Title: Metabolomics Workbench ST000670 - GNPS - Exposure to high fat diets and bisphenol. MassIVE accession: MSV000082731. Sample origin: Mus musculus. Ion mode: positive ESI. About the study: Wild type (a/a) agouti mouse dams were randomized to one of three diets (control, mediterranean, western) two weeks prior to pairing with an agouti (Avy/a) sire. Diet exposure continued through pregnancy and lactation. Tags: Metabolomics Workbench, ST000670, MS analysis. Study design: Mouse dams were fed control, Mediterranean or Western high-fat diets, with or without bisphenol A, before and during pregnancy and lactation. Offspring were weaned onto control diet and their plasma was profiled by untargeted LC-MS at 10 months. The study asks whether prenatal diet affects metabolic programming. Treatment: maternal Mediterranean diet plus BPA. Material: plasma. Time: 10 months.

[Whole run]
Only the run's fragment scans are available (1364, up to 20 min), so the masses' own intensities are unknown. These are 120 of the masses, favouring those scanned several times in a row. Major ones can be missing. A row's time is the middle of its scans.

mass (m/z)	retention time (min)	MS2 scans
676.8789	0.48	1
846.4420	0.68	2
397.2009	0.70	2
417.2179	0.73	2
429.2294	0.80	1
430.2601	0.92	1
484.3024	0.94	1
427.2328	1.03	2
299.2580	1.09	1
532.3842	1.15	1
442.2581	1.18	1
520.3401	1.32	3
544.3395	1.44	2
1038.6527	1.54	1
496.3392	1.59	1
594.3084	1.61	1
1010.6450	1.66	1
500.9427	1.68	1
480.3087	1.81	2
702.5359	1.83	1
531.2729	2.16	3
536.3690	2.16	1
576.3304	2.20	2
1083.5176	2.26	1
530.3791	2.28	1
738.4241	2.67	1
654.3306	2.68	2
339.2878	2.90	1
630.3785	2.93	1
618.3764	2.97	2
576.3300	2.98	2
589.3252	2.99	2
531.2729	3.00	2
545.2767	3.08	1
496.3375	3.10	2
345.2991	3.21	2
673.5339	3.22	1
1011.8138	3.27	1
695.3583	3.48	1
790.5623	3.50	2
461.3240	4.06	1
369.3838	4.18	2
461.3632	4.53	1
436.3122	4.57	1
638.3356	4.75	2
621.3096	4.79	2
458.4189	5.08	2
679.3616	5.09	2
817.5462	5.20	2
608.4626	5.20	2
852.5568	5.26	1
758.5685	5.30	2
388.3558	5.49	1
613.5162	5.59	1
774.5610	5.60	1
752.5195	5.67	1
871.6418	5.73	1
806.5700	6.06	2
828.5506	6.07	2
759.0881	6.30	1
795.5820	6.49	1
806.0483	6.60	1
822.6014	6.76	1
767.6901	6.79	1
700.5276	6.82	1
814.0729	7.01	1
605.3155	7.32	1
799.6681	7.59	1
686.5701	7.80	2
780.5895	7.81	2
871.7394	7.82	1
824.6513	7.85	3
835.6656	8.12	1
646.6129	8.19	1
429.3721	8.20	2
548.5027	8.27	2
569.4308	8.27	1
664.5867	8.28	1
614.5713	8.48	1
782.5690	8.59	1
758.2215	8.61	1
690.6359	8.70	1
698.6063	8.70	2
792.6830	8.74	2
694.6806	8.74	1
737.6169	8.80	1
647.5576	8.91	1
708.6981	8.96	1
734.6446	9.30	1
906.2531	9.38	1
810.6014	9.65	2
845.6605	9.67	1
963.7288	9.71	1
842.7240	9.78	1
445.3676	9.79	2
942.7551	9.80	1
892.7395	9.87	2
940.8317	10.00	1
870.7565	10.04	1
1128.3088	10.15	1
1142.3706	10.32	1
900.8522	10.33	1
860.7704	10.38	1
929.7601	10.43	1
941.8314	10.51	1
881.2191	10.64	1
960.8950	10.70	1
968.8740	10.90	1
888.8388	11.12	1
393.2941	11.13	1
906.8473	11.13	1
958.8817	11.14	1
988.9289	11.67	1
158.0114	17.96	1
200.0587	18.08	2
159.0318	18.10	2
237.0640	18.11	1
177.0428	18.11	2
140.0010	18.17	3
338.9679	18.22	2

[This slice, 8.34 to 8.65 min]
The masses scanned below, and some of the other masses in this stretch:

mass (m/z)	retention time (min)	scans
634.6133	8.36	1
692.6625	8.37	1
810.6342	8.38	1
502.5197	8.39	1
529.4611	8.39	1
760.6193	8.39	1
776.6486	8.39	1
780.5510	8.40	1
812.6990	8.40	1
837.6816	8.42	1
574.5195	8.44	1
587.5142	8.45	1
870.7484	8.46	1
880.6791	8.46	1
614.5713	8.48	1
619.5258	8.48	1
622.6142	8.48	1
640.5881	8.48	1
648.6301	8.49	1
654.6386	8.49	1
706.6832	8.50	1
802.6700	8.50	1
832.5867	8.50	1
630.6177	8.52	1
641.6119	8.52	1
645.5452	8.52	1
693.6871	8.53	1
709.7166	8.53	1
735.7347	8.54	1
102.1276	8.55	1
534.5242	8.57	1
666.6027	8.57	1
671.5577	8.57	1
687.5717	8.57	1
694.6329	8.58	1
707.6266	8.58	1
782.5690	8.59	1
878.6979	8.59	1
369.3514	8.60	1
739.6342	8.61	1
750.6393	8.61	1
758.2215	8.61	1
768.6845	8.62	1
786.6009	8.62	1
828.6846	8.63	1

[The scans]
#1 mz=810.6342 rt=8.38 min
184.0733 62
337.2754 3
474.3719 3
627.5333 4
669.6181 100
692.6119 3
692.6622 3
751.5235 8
Ion formula probably C47H89NO7P+. This scan alone may not settle the call. Confidence 0.63.
Peak formulas, by exact mass:
m/z 669.6181 C45H81O3+
m/z 627.5333 C41H71O4+
m/z 184.0733 C5H15NO4P+

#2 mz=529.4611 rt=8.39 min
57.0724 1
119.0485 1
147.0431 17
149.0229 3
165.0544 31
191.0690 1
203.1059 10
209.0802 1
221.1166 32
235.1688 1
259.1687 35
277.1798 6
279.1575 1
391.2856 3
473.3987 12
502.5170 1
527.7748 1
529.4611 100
[M+H]+ of C35H60O3; a weak lead is CCCCCCCCCCCCCCCCCCOC(=O)C=Cc1cc(C(C)(C)C)c(O)c(C(C)(C)C)c1 or something close to it. Confidence 0.69.
Peak formulas, by exact mass:
m/z 529.4611 precursor
m/z 473.3987 C31H53O3+ loss of C4H8
m/z 277.1798 C17H25O3+
m/z 259.1687 C17H23O2+
m/z 221.1166 C13H17O3+
m/z 203.1059 C13H15O2+
m/z 165.0544 C9H9O3+
m/z 149.0229 C8H5O3+
m/z 147.0431 C9H7O2+

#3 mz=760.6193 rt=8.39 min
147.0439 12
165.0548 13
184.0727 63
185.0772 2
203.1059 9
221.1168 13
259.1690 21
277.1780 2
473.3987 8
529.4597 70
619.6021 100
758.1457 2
Ion formula probably C43H87NO7P+. Confidence 0.66. Class: Glycerophospholipids.
Peak formulas, by exact mass:
m/z 619.6021 C41H79O3+
m/z 259.1690 C17H23O2+
m/z 221.1168 C13H17O3+
m/z 203.1059 C13H15O2+
m/z 184.0727 C5H15NO4P+
m/z 165.0548 C9H9O3+
m/z 147.0439 C9H7O2+

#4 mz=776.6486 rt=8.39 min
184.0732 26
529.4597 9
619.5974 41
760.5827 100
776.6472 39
Ion formula probably C44H91NO7P+.

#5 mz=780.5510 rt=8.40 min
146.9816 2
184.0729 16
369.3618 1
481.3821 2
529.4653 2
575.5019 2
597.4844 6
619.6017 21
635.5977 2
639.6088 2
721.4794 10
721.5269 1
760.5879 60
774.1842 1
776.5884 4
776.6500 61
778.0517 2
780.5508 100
Ion formula probably C44H79NO8P+.

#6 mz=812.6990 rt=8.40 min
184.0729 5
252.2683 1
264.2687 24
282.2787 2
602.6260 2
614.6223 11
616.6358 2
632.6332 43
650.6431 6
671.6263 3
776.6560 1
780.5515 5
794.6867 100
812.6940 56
Likely formula C48H93NO8 ([M+H]+, ion C48H94NO8+). Confidence 1.00.
Peak formulas, by exact mass:
m/z 812.6940 precursor
m/z 794.6867 C48H92NO7+ loss of H2O
m/z 650.6431 C42H84NO3+
m/z 632.6332 C42H82NO2+
m/z 614.6223 C42H80NO+
m/z 264.2687 C18H34N+

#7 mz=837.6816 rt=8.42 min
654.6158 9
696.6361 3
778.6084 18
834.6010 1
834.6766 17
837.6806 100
Likely formula C47H95N2O6P ([M+Na]+, ion C47H95N2NaO6P+). Confidence 0.94.
Peak formulas, by exact mass:
m/z 837.6806 precursor
m/z 778.6084 C44H86NNaO6P+ loss of C3H9N

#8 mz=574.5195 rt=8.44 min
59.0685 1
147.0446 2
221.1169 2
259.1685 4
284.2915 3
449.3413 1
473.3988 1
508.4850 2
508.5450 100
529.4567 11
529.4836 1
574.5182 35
The ion is C37H68NO3+. This scan alone may not settle the call. Some main peaks are unassigned, so the spectrum may be mixed.

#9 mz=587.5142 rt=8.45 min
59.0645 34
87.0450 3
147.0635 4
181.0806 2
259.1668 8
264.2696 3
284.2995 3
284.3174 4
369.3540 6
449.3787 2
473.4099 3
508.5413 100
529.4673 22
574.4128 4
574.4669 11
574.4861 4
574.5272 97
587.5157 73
Ion formula probably C37H67N2O3+. Another ion of the same compound would help confirm this. Some main peaks are unassigned, so the spectrum may be mixed.

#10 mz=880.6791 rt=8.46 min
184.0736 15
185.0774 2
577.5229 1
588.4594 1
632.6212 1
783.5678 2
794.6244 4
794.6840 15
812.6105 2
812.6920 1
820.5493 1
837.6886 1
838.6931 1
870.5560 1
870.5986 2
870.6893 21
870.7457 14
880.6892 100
Ion formula probably C51H95NO8P+.

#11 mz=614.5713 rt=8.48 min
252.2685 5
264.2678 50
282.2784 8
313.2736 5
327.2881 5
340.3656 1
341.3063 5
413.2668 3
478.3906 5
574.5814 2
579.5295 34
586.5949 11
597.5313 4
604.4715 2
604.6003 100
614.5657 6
The ion is C37H76NO5+. Some main peaks are unassigned, so the spectrum may be mixed.

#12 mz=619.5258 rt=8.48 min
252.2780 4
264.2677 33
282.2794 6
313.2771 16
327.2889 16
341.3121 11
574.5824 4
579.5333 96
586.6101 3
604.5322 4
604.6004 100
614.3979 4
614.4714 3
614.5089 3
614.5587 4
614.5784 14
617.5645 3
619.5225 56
The ion is C37H72NaO5+. Another ion of the same compound would help confirm this. Some main peaks are unassigned, so the spectrum may be mixed.

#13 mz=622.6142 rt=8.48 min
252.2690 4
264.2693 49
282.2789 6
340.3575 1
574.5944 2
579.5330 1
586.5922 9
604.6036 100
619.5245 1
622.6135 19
Fragments are those of a ceramide. Mass fits Cer 18:1;O2/22:0, C40H79NO3, as [M+H]+.
Peak formulas, by exact mass:
m/z 622.6135 precursor
m/z 604.6036 C40H78NO2+ loss of H2O
m/z 586.5922 C40H76NO+ loss of 2 H2O
m/z 282.2789 C18H36NO+
m/z 264.2693 C18H34N+

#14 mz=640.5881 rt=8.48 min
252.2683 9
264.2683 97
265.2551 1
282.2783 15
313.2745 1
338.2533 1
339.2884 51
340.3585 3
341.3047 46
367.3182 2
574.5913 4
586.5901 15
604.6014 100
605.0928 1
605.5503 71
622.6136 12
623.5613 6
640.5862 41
The ion is C39H78NO5+. Confidence 1.00.
Peak formulas, by exact mass:
m/z 640.5862 precursor
m/z 623.5613 C39H75O5+ loss of NH3
m/z 605.5503 C39H73O4+ loss of H2O + NH3
m/z 341.3047 C21H41O3+
m/z 339.2884 C21H39O3+
m/z 282.2783 C18H36NO+
m/z 264.2683 C18H34N+
m/z 252.2683 C17H34N+

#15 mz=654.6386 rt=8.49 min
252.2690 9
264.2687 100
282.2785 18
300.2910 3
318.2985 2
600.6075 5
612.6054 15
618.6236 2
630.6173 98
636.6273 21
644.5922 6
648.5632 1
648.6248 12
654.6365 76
Likely formula C41H83NO4 ([M+H]+, ion C41H84NO4+). Confidence 0.77. Class: Sphingolipids.
Peak formulas, by exact mass:
m/z 654.6365 precursor
m/z 636.6273 C41H82NO3+ loss of H2O
m/z 600.6075 C41H78NO+ loss of 3 H2O
m/z 282.2785 C18H36NO+
m/z 264.2687 C18H34N+
m/z 252.2690 C17H34N+

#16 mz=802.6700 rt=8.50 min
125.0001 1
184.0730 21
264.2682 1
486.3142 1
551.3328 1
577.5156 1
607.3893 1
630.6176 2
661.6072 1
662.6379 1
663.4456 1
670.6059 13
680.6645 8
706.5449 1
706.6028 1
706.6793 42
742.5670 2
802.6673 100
Likely formula C46H92NO7P ([M+H]+, ion C46H93NO7P+). This scan alone may not settle the call. Confidence 0.78.
Peak formulas, by exact mass:
m/z 802.6673 precursor
m/z 630.6176 C42H80NO2+
m/z 184.0730 C5H15NO4P+

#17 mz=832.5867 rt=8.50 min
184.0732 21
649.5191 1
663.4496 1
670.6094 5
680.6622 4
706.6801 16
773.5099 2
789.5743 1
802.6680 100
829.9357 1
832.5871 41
Ion formula probably C48H83NO8P+. Some main peaks are unassigned, so the spectrum may be mixed.

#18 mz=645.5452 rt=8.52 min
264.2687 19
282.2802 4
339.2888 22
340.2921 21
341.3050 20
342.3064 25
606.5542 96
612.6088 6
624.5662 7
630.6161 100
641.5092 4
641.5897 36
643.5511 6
The ion is C39H74NaO5+. This scan alone may not settle the call.

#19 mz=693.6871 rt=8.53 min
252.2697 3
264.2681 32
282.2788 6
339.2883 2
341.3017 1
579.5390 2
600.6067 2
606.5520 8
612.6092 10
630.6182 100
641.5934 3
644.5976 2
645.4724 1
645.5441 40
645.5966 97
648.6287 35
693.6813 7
Ion formula probably C44H89N2O3+. Confidence 0.72.
Peak formulas, by exact mass:
m/z 693.6813 precursor
m/z 648.6287 C42H82NO3+ loss of C2H7N
m/z 630.6182 C42H80NO2+
m/z 612.6092 C42H78NO+
m/z 282.2788 C18H36NO+
m/z 264.2681 C18H34N+

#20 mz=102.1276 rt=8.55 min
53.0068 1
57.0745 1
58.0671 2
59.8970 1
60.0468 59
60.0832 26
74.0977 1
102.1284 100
Ion formula probably C6H16N+.

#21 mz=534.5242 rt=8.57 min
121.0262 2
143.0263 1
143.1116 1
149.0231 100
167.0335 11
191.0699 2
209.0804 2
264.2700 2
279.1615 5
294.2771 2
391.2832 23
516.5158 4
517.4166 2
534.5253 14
Ion formula probably C35H68NO2+. This scan alone may not settle the call. Some main peaks are unassigned, so the spectrum may be mixed.

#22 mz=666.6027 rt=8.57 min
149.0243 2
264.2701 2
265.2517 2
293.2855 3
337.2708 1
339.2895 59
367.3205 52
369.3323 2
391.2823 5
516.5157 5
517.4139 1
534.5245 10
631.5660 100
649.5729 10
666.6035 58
The fragments point to diacylglycerol: DG 18:1_20:1, C41H76O5, [M+NH4]+.
Peak formulas, by exact mass:
m/z 666.6035 precursor
m/z 649.5729 C41H77O5+ loss of NH3
m/z 631.5660 C41H75O4+ loss of H2O + NH3
m/z 534.5245 C35H68NO2+
m/z 516.5157 C35H66NO+
m/z 367.3205 C23H43O3+
m/z 339.2895 C21H39O3+

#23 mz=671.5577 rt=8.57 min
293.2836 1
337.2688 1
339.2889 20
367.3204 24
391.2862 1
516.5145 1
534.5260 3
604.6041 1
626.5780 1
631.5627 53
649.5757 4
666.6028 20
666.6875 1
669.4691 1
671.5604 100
Appears at about the same time as scan 22, and the two masses fit one molecule, C41H76O5, as [M+NH4]+ there and [M+Na]+ here. The ion is then C41H76NaO5+.

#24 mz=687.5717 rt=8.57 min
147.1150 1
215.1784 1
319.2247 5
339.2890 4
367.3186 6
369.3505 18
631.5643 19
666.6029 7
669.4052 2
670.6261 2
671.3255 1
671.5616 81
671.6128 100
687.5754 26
Ion formula probably C47H75O3+. This scan alone may not settle the call. Some main peaks are unassigned, so the spectrum may be mixed.

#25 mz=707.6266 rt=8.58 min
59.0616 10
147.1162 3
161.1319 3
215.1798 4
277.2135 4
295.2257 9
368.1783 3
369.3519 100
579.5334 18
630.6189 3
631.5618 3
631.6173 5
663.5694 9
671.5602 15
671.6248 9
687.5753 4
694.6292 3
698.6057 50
Ion formula probably C43H83N2O5+. Another ion of the same compound would help confirm this. Confidence 0.52.
Peak formulas, by exact mass:
m/z 663.5694 C40H75N2O5+ loss of C3H8
m/z 631.6173 C41H79N2O2+ loss of C2H4O3
m/z 579.5334 C37H71O4+
m/z 369.3519 C27H45+
m/z 295.2257 C18H31O3+
m/z 59.0616 C2H7N2+

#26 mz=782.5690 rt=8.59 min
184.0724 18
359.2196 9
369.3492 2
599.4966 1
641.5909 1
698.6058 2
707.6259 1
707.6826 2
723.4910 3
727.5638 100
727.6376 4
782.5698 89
Likely the lipid PC 36:4 (C44H80NO8P, [M+H]+). This scan alone may not settle the call. Confidence 0.71.
Peak formulas, by exact mass:
m/z 782.5698 precursor
m/z 727.5638 C42H80O7P+ loss of C2HNO
m/z 184.0724 C5H15NO4P+

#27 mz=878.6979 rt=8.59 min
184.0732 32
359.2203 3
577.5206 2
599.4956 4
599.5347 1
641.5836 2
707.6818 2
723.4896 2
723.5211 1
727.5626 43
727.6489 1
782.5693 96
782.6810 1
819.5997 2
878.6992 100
Ion formula probably C52H97NO7P+. This scan alone may not settle the call.

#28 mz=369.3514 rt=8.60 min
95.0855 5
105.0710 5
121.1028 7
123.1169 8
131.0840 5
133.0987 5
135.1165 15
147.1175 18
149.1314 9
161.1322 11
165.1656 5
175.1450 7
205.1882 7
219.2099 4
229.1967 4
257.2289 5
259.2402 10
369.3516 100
The ion is C27H45+. May be an in-source fragment. Confidence 0.96.
Peak formulas, by exact mass:
m/z 369.3516 precursor
m/z 259.2402 C19H31+
m/z 229.1967 C17H25+
m/z 219.2099 C16H27+
m/z 161.1322 C12H17+
m/z 149.1314 C11H17+
m/z 147.1175 C11H15+
m/z 135.1165 C10H15+
m/z 123.1169 C9H15+
m/z 105.0710 C8H9+
m/z 95.0855 C7H11+

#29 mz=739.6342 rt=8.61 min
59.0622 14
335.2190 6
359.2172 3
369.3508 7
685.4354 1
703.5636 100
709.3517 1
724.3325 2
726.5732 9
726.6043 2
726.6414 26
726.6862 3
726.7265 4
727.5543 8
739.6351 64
The ion is C47H83N2O4+. Another ion of the same compound would help confirm this. Some main peaks are unassigned, so the spectrum may be mixed.

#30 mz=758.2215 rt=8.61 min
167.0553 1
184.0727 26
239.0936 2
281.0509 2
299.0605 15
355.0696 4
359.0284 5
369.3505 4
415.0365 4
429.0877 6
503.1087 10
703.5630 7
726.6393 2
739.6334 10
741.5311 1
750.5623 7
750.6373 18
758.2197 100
Reads as siloxane background ion. Confidence 0.95.

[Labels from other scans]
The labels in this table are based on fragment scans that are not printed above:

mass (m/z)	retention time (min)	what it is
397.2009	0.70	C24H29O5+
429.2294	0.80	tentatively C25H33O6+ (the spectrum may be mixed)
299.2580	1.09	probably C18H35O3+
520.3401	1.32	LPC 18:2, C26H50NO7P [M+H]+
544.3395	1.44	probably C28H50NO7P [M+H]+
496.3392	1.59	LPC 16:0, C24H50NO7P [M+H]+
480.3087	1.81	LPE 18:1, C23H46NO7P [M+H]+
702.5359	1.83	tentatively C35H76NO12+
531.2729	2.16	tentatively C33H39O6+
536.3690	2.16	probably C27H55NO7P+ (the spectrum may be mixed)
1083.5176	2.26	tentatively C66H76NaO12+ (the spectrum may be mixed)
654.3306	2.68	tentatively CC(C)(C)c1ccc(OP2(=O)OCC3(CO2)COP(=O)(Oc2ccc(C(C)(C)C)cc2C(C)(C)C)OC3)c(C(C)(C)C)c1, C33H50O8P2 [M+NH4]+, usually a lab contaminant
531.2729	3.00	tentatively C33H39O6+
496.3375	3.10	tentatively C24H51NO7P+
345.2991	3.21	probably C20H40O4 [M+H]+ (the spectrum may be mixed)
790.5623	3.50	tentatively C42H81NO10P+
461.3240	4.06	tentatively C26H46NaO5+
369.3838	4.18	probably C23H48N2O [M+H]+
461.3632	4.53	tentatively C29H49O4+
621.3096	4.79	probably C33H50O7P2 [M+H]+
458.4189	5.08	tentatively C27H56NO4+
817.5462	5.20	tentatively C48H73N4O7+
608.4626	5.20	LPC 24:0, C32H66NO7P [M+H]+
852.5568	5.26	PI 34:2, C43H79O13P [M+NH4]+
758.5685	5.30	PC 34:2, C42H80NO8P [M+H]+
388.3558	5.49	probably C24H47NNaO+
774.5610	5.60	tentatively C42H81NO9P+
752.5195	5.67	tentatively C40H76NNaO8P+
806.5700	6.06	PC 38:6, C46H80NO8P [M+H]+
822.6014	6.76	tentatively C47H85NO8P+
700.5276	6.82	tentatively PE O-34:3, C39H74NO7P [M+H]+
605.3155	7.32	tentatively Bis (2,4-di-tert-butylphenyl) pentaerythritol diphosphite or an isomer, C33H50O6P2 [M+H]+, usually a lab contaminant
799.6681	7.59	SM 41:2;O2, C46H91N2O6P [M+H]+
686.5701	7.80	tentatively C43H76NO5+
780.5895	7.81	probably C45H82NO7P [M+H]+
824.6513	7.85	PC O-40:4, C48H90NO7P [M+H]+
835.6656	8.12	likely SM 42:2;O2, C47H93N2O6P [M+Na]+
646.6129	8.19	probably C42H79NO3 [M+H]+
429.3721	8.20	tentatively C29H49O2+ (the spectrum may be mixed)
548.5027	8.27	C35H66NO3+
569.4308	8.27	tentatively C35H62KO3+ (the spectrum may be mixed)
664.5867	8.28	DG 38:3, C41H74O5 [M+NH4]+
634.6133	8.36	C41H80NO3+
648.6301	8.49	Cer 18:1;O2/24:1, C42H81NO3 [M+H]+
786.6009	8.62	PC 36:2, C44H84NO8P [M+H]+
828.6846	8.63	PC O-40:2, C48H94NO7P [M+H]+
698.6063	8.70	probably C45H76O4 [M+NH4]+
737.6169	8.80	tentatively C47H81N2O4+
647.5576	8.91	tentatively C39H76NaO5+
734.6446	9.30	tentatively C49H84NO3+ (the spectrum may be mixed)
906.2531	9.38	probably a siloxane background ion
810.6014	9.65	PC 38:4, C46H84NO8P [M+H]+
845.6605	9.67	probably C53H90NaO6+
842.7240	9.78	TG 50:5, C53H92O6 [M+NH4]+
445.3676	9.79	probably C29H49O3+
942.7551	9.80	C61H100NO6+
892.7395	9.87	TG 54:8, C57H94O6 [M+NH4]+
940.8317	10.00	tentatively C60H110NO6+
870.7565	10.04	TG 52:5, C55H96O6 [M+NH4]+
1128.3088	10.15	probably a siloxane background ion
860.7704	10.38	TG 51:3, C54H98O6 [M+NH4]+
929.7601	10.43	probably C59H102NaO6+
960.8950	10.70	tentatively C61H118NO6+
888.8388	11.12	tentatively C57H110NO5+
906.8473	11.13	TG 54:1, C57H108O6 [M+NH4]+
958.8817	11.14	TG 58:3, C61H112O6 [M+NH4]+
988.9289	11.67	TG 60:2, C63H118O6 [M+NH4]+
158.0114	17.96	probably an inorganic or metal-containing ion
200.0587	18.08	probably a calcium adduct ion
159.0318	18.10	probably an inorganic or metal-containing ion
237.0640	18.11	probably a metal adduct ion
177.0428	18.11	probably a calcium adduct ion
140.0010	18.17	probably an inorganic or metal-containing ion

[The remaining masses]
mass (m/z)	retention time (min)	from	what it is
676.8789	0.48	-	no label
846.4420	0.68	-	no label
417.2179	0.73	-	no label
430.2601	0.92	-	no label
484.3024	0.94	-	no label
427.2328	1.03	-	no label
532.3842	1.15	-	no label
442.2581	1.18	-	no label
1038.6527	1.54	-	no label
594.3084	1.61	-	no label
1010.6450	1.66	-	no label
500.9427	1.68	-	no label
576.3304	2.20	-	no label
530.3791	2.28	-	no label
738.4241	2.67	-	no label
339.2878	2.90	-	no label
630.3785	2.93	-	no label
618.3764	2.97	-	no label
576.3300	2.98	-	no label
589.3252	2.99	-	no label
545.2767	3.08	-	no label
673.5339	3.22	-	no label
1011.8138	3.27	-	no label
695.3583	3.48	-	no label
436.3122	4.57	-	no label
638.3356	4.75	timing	probably [M+NH4]+ of the molecule that gives 621.3096 (C33H50O7P2)
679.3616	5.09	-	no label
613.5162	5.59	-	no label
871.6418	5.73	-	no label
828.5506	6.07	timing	probably [M+Na]+ of the molecule that gives 806.5700 (PC 38:6)
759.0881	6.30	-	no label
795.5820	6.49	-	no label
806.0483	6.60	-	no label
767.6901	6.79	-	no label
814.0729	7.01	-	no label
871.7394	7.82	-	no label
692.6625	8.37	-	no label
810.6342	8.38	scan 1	tentatively C47H89NO7P+
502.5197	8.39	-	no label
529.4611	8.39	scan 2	tentatively CCCCCCCCCCCCCCCCCCOC(=O)C=Cc1cc(C(C)(C)C)c(O)c(C(C)(C)C)c1 or an isomer, C35H60O3 [M+H]+, usually a lab contaminant
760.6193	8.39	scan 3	tentatively C43H87NO7P+
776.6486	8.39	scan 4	tentatively C44H91NO7P+
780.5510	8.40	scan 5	tentatively C44H79NO8P+
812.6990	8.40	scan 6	probably C48H93NO8 [M+H]+
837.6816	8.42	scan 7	probably C47H95N2O6P [M+Na]+
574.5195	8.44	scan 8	probably C37H68NO3+ (the spectrum may be mixed)
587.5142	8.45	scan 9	tentatively C37H67N2O3+ (the spectrum may be mixed)
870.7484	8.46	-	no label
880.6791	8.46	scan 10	tentatively C51H95NO8P+
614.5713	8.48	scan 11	probably C37H76NO5+ (the spectrum may be mixed)
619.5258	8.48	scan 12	probably C37H72NaO5+ (the spectrum may be mixed)
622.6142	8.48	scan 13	Cer 18:1;O2/22:0, C40H79NO3 [M+H]+
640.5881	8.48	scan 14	C39H78NO5+
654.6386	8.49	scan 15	probably C41H83NO4 [M+H]+
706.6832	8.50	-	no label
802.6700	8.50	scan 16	probably C46H92NO7P [M+H]+
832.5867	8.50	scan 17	tentatively C48H83NO8P+ (the spectrum may be mixed)
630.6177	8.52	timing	probably [M+H-H2O]+ of the molecule that gives 648.6301 (Cer 18:1;O2/24:1)
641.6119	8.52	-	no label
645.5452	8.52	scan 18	probably C39H74NaO5+
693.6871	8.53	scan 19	tentatively C44H89N2O3+
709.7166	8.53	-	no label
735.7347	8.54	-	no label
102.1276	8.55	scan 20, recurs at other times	tentatively C6H16N+ (perhaps background, or a peak's tail)
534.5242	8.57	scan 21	tentatively C35H68NO2+ (the spectrum may be mixed)
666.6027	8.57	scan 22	DG 18:1_20:1, C41H76O5 [M+NH4]+
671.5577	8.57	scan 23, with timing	probably [M+Na]+ of the molecule that gives 666.6027 (DG 18:1_20:1)
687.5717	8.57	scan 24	tentatively C47H75O3+ (the spectrum may be mixed)
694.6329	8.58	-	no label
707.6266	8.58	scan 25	tentatively C43H83N2O5+
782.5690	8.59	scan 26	likely PC 36:4, C44H80NO8P [M+H]+
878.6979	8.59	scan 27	tentatively C52H97NO7P+
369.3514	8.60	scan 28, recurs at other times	C27H45+ (perhaps background, or a peak's tail)
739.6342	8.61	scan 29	probably C47H83N2O4+ (the spectrum may be mixed)
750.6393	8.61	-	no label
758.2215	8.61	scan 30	probably a siloxane background ion
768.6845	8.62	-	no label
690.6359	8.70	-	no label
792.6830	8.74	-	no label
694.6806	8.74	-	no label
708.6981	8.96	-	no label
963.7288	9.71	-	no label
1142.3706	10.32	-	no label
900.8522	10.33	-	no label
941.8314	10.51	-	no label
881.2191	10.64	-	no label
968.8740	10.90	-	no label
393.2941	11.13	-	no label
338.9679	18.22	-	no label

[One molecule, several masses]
- At 4.79 min, 2 masses probably come from one molecule, C33H50O7P2: 621.3096 [M+H]+ and 638.3356 [M+NH4]+.
- At 6.06 min, 2 masses probably come from one molecule, PC 38:6 (C46H80NO8P): 806.5700 [M+H]+ and 828.5506 [M+Na]+.
- At 8.49 min, 2 masses probably come from one molecule, Cer 18:1;O2/24:1 (C42H81NO3): 648.6301 [M+H]+ and 630.6177 [M+H-H2O]+.
- At 8.57 min, 2 masses probably come from one molecule, DG 18:1_20:1 (C41H76O5): 666.6027 [M+NH4]+ and 671.5577 [M+Na]+.